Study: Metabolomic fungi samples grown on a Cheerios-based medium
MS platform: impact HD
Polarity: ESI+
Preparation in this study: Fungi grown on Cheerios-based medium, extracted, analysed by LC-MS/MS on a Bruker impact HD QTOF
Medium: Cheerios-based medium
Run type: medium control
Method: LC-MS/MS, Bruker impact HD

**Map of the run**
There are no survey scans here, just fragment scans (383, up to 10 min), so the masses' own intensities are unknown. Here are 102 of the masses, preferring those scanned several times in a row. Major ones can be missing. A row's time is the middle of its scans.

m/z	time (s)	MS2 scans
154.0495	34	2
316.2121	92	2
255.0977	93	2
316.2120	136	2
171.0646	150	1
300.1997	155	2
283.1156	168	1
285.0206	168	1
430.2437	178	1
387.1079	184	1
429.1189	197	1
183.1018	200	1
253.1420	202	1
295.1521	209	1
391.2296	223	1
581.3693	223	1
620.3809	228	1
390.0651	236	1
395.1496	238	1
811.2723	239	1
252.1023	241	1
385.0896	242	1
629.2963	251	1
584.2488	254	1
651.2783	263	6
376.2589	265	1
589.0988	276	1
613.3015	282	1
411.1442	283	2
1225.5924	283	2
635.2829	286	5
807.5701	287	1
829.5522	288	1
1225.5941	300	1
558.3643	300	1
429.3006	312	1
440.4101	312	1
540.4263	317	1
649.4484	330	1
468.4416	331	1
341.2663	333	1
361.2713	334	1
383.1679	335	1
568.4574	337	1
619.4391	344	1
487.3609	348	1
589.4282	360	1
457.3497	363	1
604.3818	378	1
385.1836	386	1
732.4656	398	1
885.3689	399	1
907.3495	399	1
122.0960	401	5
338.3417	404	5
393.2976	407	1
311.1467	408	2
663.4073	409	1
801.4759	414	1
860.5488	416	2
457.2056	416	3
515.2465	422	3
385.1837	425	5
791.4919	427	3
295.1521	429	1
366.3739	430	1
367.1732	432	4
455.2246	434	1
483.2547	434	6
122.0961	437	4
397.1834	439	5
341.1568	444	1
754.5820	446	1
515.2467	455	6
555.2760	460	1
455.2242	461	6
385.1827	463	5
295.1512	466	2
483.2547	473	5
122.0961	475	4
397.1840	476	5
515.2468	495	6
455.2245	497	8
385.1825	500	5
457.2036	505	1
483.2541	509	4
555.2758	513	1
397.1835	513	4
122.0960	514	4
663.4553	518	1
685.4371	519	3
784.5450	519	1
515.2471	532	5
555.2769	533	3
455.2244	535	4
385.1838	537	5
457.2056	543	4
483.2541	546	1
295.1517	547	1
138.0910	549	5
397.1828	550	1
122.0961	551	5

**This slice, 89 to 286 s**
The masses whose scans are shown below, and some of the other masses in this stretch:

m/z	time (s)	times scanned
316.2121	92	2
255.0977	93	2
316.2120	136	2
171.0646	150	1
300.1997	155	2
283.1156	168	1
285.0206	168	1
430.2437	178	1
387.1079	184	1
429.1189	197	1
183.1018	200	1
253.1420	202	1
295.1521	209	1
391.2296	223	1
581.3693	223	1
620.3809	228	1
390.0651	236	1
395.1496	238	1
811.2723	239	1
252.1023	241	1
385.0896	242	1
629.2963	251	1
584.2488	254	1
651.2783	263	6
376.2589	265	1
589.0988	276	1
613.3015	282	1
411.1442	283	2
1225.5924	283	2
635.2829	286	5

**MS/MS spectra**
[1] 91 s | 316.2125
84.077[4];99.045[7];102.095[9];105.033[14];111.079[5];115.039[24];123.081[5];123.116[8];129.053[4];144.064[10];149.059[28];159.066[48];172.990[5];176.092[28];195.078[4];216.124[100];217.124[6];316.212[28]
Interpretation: [M+H]+ of C16H29NO5; best candidate, uncertain: COC(=O)CCC(=O)OCCN1C(C)(C)CC(O)CC1(C)C.
Possible structures for C16H29NO5 [M+H]+ (probability): COC(=O)CCC(=O)OCCN1C(C)(C)CC(O)CC1(C)C, p=0.52 | C=C(CC(=O)OC)OOCCN1C(C)(C)CC(O)CC1(C)C, p=0.06 | COC(=O)CCC(=O)OCCN1C(C)(C)CCC(O)C1(C)C, p=0.03 | none of these, p=0.39
Peak formulas, by exact mass: 316.212 precursor | 216.124 C10H18NO4+ | 176.092 C7H14NO4+ | 159.066 C7H11O4+ | 149.059 C9H9O2+ | 144.064 C6H10NO3+ | 123.116 C9H15+ | 115.039 C5H7O3+ | 111.079 C7H11O+ | 105.033 C7H5O+ | 99.045 C5H7O2+

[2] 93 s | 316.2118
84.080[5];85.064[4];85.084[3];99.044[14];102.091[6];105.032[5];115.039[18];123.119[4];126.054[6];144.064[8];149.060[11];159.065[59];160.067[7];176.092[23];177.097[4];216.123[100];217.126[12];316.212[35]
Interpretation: [M+H]+ of C16H29NO5; best candidate, uncertain: COC(=O)CCC(=O)OCCN1C(C)(C)CC(O)CC1(C)C.
Possible structures for C16H29NO5 [M+H]+ (probability): COC(=O)CCC(=O)OCCN1C(C)(C)CC(O)CC1(C)C, p=0.53 | C=C(CC(=O)OC)OOCCN1C(C)(C)CC(O)CC1(C)C, p=0.06 | COC(=O)CCC(=O)OCCN1C(C)(C)CCC(O)C1(C)C, p=0.03 | none of these, p=0.38
Peak formulas, by exact mass: 316.212 precursor | 216.123 C10H18NO4+ | 176.092 C7H14NO4+ | 159.065 C7H11O4+ | 149.060 C9H9O2+ | 144.064 C6H10NO3+ | 126.054 C6H8NO2+ | 115.039 C5H7O3+ | 105.032 C7H5O+ | 102.091 C5H12NO+ | 99.044 C5H7O2+ | 85.064 C5H9O+ | 84.080 C5H10N+

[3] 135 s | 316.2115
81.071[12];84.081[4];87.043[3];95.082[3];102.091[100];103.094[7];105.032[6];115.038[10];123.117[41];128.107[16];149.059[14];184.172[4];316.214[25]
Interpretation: Likely formula C16H29NO5 ([M+H]+, ion C16H30NO5+). Class: Fatty Acyls.
Possible structures for C16H29NO5 [M+H]+ (probability): COC(=O)CCC(=O)OCCN1C(C)(C)CC(O)CC1(C)C, p=0.11 | CC1(C)CC(OC(=O)CCCC(=O)O)CC(C)(C)N1CCO (in silico), p=0.03 | COC(=O)CCC(=O)OC1CC(C)(C)N(CCO)C(C)(C)C1 (in silico), p=0.03 | none of these, p=0.83
Peak formulas, by exact mass: 316.214 precursor | 149.059 C9H9O2+ | 128.107 C7H14NO+ | 123.117 C9H15+ | 115.038 C5H7O3+ | 105.032 C7H5O+ | 102.091 C5H12NO+ | 84.081 C5H10N+ | 81.071 C6H9+

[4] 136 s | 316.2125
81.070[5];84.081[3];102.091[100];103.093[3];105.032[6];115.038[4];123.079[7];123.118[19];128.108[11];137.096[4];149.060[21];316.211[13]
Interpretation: Likely formula C16H29NO5 ([M+H]+, ion C16H30NO5+). Class: Fatty Acyls.
Possible structures for C16H29NO5 [M+H]+ (probability): COC(=O)CCC(=O)OCCN1C(C)(C)CC(O)CC1(C)C, p=0.21 | COC(=O)CCC(=O)OC1CC(C)(C)N(CCO)C(C)(C)C1 (in silico), p=0.06 | none of these, p=0.73
Peak formulas, by exact mass: 316.211 precursor | 149.060 C9H9O2+ | 128.108 C7H14NO+ | 115.038 C5H7O3+ | 102.091 C5H12NO+ | 81.070 C6H9+

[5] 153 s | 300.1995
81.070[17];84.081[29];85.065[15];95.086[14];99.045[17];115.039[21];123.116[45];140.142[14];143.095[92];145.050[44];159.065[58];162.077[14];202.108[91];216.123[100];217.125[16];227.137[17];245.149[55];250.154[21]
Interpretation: Low-mass fragments fit 99.045 C5H7O2+, 95.086 C7H11+, 84.081 C5H10N+, 81.070 C6H9+. Commonly read as 84.081 (lysine or pipecolate immonium), though other structures fit.

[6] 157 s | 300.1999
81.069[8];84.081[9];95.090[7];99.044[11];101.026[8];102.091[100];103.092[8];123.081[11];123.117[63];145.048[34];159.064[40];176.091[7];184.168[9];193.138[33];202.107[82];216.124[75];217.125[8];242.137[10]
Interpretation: Likely magnesium adduct ion: MgC12H31NO4Na+.

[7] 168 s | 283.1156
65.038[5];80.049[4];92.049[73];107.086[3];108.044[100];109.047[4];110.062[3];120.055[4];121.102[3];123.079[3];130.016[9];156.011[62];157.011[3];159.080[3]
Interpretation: Ion formula probably C14H19O6+. Another ion of the same compound would help confirm this. Much of the strong signal is not assigned to this ion.

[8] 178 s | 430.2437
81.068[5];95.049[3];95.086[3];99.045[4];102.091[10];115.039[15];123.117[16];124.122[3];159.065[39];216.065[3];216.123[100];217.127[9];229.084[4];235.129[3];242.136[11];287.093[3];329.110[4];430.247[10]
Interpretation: [M+H]+ of C21H35NO8, probably COC(=O)CCC(=O)OCCN1C(C)(C)CC(OC(=O)CCC(=O)OC)CC1(C)C. Class: Carboxylic acids and derivatives.
Possible structures for C21H35NO8 [M+H]+ (probability): COC(=O)CCC(=O)OCCN1C(C)(C)CC(OC(=O)CCC(=O)OC)CC1(C)C, p=0.77 | none of these, p=0.23
Peak formulas, by exact mass: 430.247 precursor | 242.136 C12H20NO4+ | 216.123 C10H18NO4+ | 159.065 C7H11O4+ | 123.117 C9H15+ | 115.039 C5H7O3+ | 102.091 C5H12NO+ | 99.045 C5H7O2+

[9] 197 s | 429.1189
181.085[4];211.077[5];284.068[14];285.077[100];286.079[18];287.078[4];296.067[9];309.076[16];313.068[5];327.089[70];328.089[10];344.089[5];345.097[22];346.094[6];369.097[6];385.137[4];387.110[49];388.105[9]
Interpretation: Ion formula probably C22H21O9+.
Peak formulas, by exact mass: 387.110 C20H19O8+ loss of C2H2O | 369.097 C20H17O7+ loss of C2H4O2 | 345.097 C18H17O7+ loss of C4H4O2 | 313.068 C17H13O6+ | 309.076 C18H13O5+ | 287.078 C12H15O8+ | 285.077 C16H13O5+ | 211.077 C14H11O2+

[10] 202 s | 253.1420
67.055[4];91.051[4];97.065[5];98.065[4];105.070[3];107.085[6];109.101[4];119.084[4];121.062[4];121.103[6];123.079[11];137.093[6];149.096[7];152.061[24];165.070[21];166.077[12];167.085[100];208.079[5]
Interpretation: Likely formula C14H20O4 ([M+H]+, ion C14H21O4+). A better scan would help confirm this.
Peak formulas, by exact mass: 167.085 C13H11+ | 165.070 C13H9+ | 149.096 C10H13O+ | 119.084 C9H11+ | 109.101 C8H13+ | 107.085 C8H11+ | 97.065 C6H9O+ | 67.055 C5H7+

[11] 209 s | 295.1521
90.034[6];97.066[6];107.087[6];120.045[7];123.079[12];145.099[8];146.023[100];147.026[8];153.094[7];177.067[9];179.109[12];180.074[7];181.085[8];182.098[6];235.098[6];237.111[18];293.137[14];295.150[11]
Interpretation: Ion formula probably C16H23O5+. A better scan would help confirm this. Much of the strong signal is not assigned to this ion.

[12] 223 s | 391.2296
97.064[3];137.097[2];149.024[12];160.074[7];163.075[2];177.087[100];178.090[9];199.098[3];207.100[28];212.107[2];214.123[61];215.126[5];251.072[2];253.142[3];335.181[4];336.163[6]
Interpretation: [M+H]+ of C15H30N6O6; best candidate, uncertain: Hexa(methoxymethyl)melamine, COCN(COC)c1nc(N(COC)COC)nc(N(COC)COC)n1. Class: Organonitrogen compounds. A better scan would help confirm this.
Possible structures for C15H30N6O6 [M+H]+ (probability): Hexa(methoxymethyl)melamine, COCN(COC)c1nc(N(COC)COC)nc(N(COC)COC)n1, p=0.62 | none of these, p=0.38

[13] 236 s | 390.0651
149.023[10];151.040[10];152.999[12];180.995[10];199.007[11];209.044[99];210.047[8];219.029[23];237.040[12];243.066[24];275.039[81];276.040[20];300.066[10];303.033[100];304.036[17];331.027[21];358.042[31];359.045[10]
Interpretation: Likely formula C18H15NO7S ([M+H]+, ion C18H16NO7S+).
Peak formulas, by exact mass: 331.027 C16H11O6S+ loss of C2H5NO | 303.033 C15H11O5S+ loss of C3H5NO2 | 243.066 C14H11O4+ | 237.040 C11H9O6+ | 219.029 C11H7O5+ | 209.044 C10H9O5+ | 199.007 C8H7O4S+ | 180.995 C8H5O3S+ | 152.999 C7H5O2S+ | 151.040 C8H7O3+ | 149.023 C8H5O3+

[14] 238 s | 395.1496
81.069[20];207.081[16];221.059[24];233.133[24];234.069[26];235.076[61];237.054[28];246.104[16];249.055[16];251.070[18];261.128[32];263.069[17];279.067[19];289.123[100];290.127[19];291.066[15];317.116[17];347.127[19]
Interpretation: Likely formula C23H22O6 ([M+H]+, ion C23H23O6+).
Possible structures for C23H22O6 [M+H]+ (probability): CC(=O)OC1(c2cc(C(C)(C)C)ccc2CC(=O)O)C(=O)c2ccccc2C1=O, p=0.15 | CC(=O)OC1(c2ccc(C(C)(C)C)cc2CC(=O)O)C(=O)c2ccccc2C1=O, p=0.14 | CCC(C)c1ccc(CC(=O)O)c(C2(OC(C)=O)C(=O)c3ccccc3C2=O)c1, p=0.12 | none of these, p=0.59
Peak formulas, by exact mass: 347.127 C22H19O4+ loss of CH4O2 | 317.116 C21H17O3+ loss of C2H6O3 | 291.066 C18H11O4+ | 289.123 C20H17O2+ | 263.069 C17H11O3+ | 261.128 C19H17O+ | 251.070 C16H11O3+ | 249.055 C16H9O3+ | 237.054 C15H9O3+ | 235.076 C16H11O2+ | 233.133 C18H17+ | 221.059 C15H9O2+ | 207.081 C15H11O+ | 81.069 C6H9+

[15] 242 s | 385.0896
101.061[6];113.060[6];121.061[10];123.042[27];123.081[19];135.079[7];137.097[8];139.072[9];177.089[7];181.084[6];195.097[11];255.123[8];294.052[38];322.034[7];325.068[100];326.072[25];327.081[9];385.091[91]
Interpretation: [M+Na]+ of C18H18O8; best candidate, uncertain: methyl asterrate, COC(=O)c1cc(O)cc(OC)c1Oc1cc(C)cc(O)c1C(=O)OC. Class: Benzene and substituted derivatives.
Possible structures for C18H18O8 [M+Na]+ (probability): methyl asterrate, COC(=O)c1cc(O)cc(OC)c1Oc1cc(C)cc(O)c1C(=O)OC, p=0.55 | COC(=O)c1cc(O)c(C)cc1Oc1c(OC)cc(O)cc1C(=O)OC, p=0.05 | COC(=O)c1ccc(OC)c(O)c1-c1c(C(=O)OC)ccc(OC)c1O, p=0.04 | none of these, p=0.36
Peak formulas, by exact mass: 385.091 precursor | 327.081 C16H16NaO6+ loss of C2H2O2 | 325.068 C16H14NaO6+ loss of C2H4O2 | 139.072 C6H12NaO2+ | 113.060 C6H9O2+

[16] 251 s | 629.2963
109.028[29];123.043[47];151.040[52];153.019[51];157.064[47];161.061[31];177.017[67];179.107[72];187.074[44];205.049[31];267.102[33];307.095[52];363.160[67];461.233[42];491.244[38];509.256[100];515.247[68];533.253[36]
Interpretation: Candidate ion formulas, none certain: C34H45O11+, score 0.35.

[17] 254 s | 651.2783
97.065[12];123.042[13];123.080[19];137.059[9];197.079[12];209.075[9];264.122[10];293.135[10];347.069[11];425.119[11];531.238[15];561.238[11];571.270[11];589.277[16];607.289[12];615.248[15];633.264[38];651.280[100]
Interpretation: Ion formula probably C34H44NaO11+.
Peak formulas, by exact mass: 651.280 precursor | 633.264 C34H42NaO10+ loss of H2O | 607.289 C33H44NaO9+ loss of CO2 | 589.277 C33H42NaO8+ loss of CH2O3 | 571.270 C33H40NaO7+ loss of CH4O4 | 97.065 C6H9O+

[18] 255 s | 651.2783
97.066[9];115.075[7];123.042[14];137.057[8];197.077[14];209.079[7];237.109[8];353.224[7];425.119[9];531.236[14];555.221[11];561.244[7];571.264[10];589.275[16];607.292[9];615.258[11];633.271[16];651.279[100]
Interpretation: Ion formula probably C34H44NaO11+.
Peak formulas, by exact mass: 651.279 precursor | 589.275 C33H42NaO8+ loss of CH2O3 | 571.264 C33H40NaO7+ loss of CH4O4 | 115.075 C6H11O2+ | 97.066 C6H9O+

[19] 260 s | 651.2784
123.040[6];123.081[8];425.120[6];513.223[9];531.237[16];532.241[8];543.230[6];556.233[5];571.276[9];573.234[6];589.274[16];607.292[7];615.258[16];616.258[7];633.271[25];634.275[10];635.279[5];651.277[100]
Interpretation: Neutral losses: 2 H2O to 615.258, C6H6 to 573.234.

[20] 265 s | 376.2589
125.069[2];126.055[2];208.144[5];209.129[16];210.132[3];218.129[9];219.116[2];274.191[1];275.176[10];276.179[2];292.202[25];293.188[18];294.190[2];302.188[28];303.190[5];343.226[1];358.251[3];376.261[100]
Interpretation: [M+H]+ of C21H33N3O3, probably CC(C)(C)C(=O)Nc1cc(NC(=O)C(C)(C)C)cc(NC(=O)C(C)(C)C)c1. Class: Benzene and substituted derivatives.
Possible structures for C21H33N3O3 [M+H]+ (probability): CC(C)(C)C(=O)Nc1cc(NC(=O)C(C)(C)C)cc(NC(=O)C(C)(C)C)c1, p=0.70 | none of these, p=0.30
Peak formulas, by exact mass: 376.261 precursor | 292.202 C16H26N3O2+ loss of C5H8O | 275.176 C16H23N2O2+ | 274.191 C16H24N3O+ | 218.129 C12H16N3O+ | 209.129 C11H17N2O2+ | 208.144 C11H18N3O+ | 126.055 C6H8NO2+ | 125.069 C6H9N2O+

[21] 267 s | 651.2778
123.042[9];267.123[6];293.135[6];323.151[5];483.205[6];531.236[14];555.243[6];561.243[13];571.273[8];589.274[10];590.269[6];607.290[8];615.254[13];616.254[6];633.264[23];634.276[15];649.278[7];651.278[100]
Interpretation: Ion formula probably C34H44NaO11+.
Peak formulas, by exact mass: 651.278 precursor | 633.264 C34H42NaO10+ loss of H2O | 607.290 C33H44NaO9+ loss of CO2 | 589.274 C33H42NaO8+ loss of CH2O3 | 323.151 C17H23O6+ | 293.135 C14H22NaO5+ | 267.123 C14H19O5+

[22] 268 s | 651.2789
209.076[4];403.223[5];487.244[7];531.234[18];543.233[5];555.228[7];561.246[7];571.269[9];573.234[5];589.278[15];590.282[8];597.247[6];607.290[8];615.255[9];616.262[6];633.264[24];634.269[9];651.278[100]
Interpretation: Neutral losses: H2O to 633.264, 2 H2O to 615.255, CO2 to 607.290, 3 H2O to 597.247. Candidate ion formulas, none certain: C34H44NaO11+, score 0.09.

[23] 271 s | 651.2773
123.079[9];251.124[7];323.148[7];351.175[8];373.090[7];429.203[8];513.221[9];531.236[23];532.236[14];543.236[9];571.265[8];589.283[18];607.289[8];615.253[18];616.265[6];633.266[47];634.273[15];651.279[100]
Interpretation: Ion formula probably C34H44NaO11+.
Peak formulas, by exact mass: 651.279 precursor | 633.266 C34H42NaO10+ loss of H2O | 607.289 C33H44NaO9+ loss of CO2 | 571.265 C33H40NaO7+ loss of CH4O4 | 513.221 C30H34NaO6+ | 251.124 C12H20NaO4+

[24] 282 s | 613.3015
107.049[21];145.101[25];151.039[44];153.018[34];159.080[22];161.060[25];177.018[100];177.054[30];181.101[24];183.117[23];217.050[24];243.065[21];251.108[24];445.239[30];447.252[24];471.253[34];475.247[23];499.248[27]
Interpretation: Ion formula probably C34H45O10+.
Peak formulas, by exact mass: 499.248 C32H35O5+ | 475.247 C30H35O5+ | 471.253 C31H35O4+ | 447.252 C29H35O4+ | 243.065 C14H11O4+ | 217.050 C12H9O4+ | 183.117 C14H15+ | 181.101 C14H13+ | 177.054 C10H9O3+ | 177.018 C9H5O4+ | 161.060 C10H9O2+ | 159.080 C11H11O+ | 153.018 C7H5O4+ | 151.039 C8H7O3+ | 145.101 C11H13+ | 107.049 C7H7O+

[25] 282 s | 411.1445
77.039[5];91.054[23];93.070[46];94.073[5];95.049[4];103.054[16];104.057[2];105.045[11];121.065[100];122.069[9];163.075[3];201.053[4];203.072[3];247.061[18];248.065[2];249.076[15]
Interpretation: [M+H]+ of C23H22O7; best candidate, uncertain: Epicocconone, CC=CC=CC=CC(=O)C=C(O)C1=C2C=C3CC(CO)OC=C3C(=O)C2(C)OC1=O.
Possible structures for C23H22O7 [M+H]+ (probability): Epicocconone, CC=CC=CC=CC(=O)C=C(O)C1=C2C=C3CC(CO)OC=C3C(=O)C2(C)OC1=O, p=0.65 | none of these, p=0.35
Peak formulas, by exact mass: 249.076 C13H13O5+ | 247.061 C13H11O5+ | 201.053 C12H9O3+ | 103.054 C8H7+ | 95.049 C6H7O+ | 93.070 C7H9+ | 91.054 C7H7+ | 77.039 C6H5+

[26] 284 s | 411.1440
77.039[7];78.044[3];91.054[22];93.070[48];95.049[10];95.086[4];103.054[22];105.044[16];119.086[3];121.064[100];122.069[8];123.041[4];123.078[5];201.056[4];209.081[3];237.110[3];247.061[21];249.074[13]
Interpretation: [M+H]+ of C23H22O7; best candidate, uncertain: Epicocconone, CC=CC=CC=CC(=O)C=C(O)C1=C2C=C3CC(CO)OC=C3C(=O)C2(C)OC1=O.
Possible structures for C23H22O7 [M+H]+ (probability): Epicocconone, CC=CC=CC=CC(=O)C=C(O)C1=C2C=C3CC(CO)OC=C3C(=O)C2(C)OC1=O, p=0.63 | none of these, p=0.37
Peak formulas, by exact mass: 249.074 C13H13O5+ | 247.061 C13H11O5+ | 103.054 C8H7+ | 95.049 C6H7O+ | 93.070 C7H9+ | 91.054 C7H7+ | 77.039 C6H5+

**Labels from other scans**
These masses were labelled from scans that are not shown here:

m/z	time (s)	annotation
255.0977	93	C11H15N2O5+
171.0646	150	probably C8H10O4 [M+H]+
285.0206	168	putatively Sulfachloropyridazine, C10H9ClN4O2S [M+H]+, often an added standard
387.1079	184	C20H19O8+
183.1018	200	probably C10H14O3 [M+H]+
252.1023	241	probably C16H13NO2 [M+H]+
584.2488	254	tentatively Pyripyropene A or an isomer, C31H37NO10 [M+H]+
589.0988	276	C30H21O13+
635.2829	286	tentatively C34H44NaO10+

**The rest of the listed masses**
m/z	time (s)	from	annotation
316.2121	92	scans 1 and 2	tentatively COC(=O)CCC(=O)OCCN1C(C)(C)CC(O)CC1(C)C, C16H29NO5 [M+H]+, usually a lab contaminant
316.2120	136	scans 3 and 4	probably C16H29NO5 [M+H]+
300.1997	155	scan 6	probably a magnesium adduct ion
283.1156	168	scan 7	tentatively C14H19O6+ (the spectrum may be mixed)
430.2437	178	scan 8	likely COC(=O)CCC(=O)OCCN1C(C)(C)CC(OC(=O)CCC(=O)OC)CC1(C)C, C21H35NO8 [M+H]+, usually a lab contaminant
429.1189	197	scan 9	tentatively C22H21O9+
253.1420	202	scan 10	probably C14H20O4 [M+H]+
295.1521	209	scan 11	tentatively C16H23O5+ (the spectrum may be mixed)
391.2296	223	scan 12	tentatively Hexa(methoxymethyl)melamine, C15H30N6O6 [M+H]+, usually a lab contaminant
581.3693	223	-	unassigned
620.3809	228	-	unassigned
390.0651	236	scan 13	probably C18H15NO7S [M+H]+
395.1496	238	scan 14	probably C23H22O6 [M+H]+
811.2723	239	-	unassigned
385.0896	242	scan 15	tentatively methyl asterrate, C18H18O8 [M+Na]+
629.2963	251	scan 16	unassigned
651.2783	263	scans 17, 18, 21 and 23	tentatively C34H44NaO11+
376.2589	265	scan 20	likely CC(C)(C)C(=O)Nc1cc(NC(=O)C(C)(C)C)cc(NC(=O)C(C)(C)C)c1, C21H33N3O3 [M+H]+, usually a lab contaminant
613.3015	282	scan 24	tentatively C34H45O10+
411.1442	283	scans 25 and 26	tentatively Epicocconone, C23H22O7 [M+H]+
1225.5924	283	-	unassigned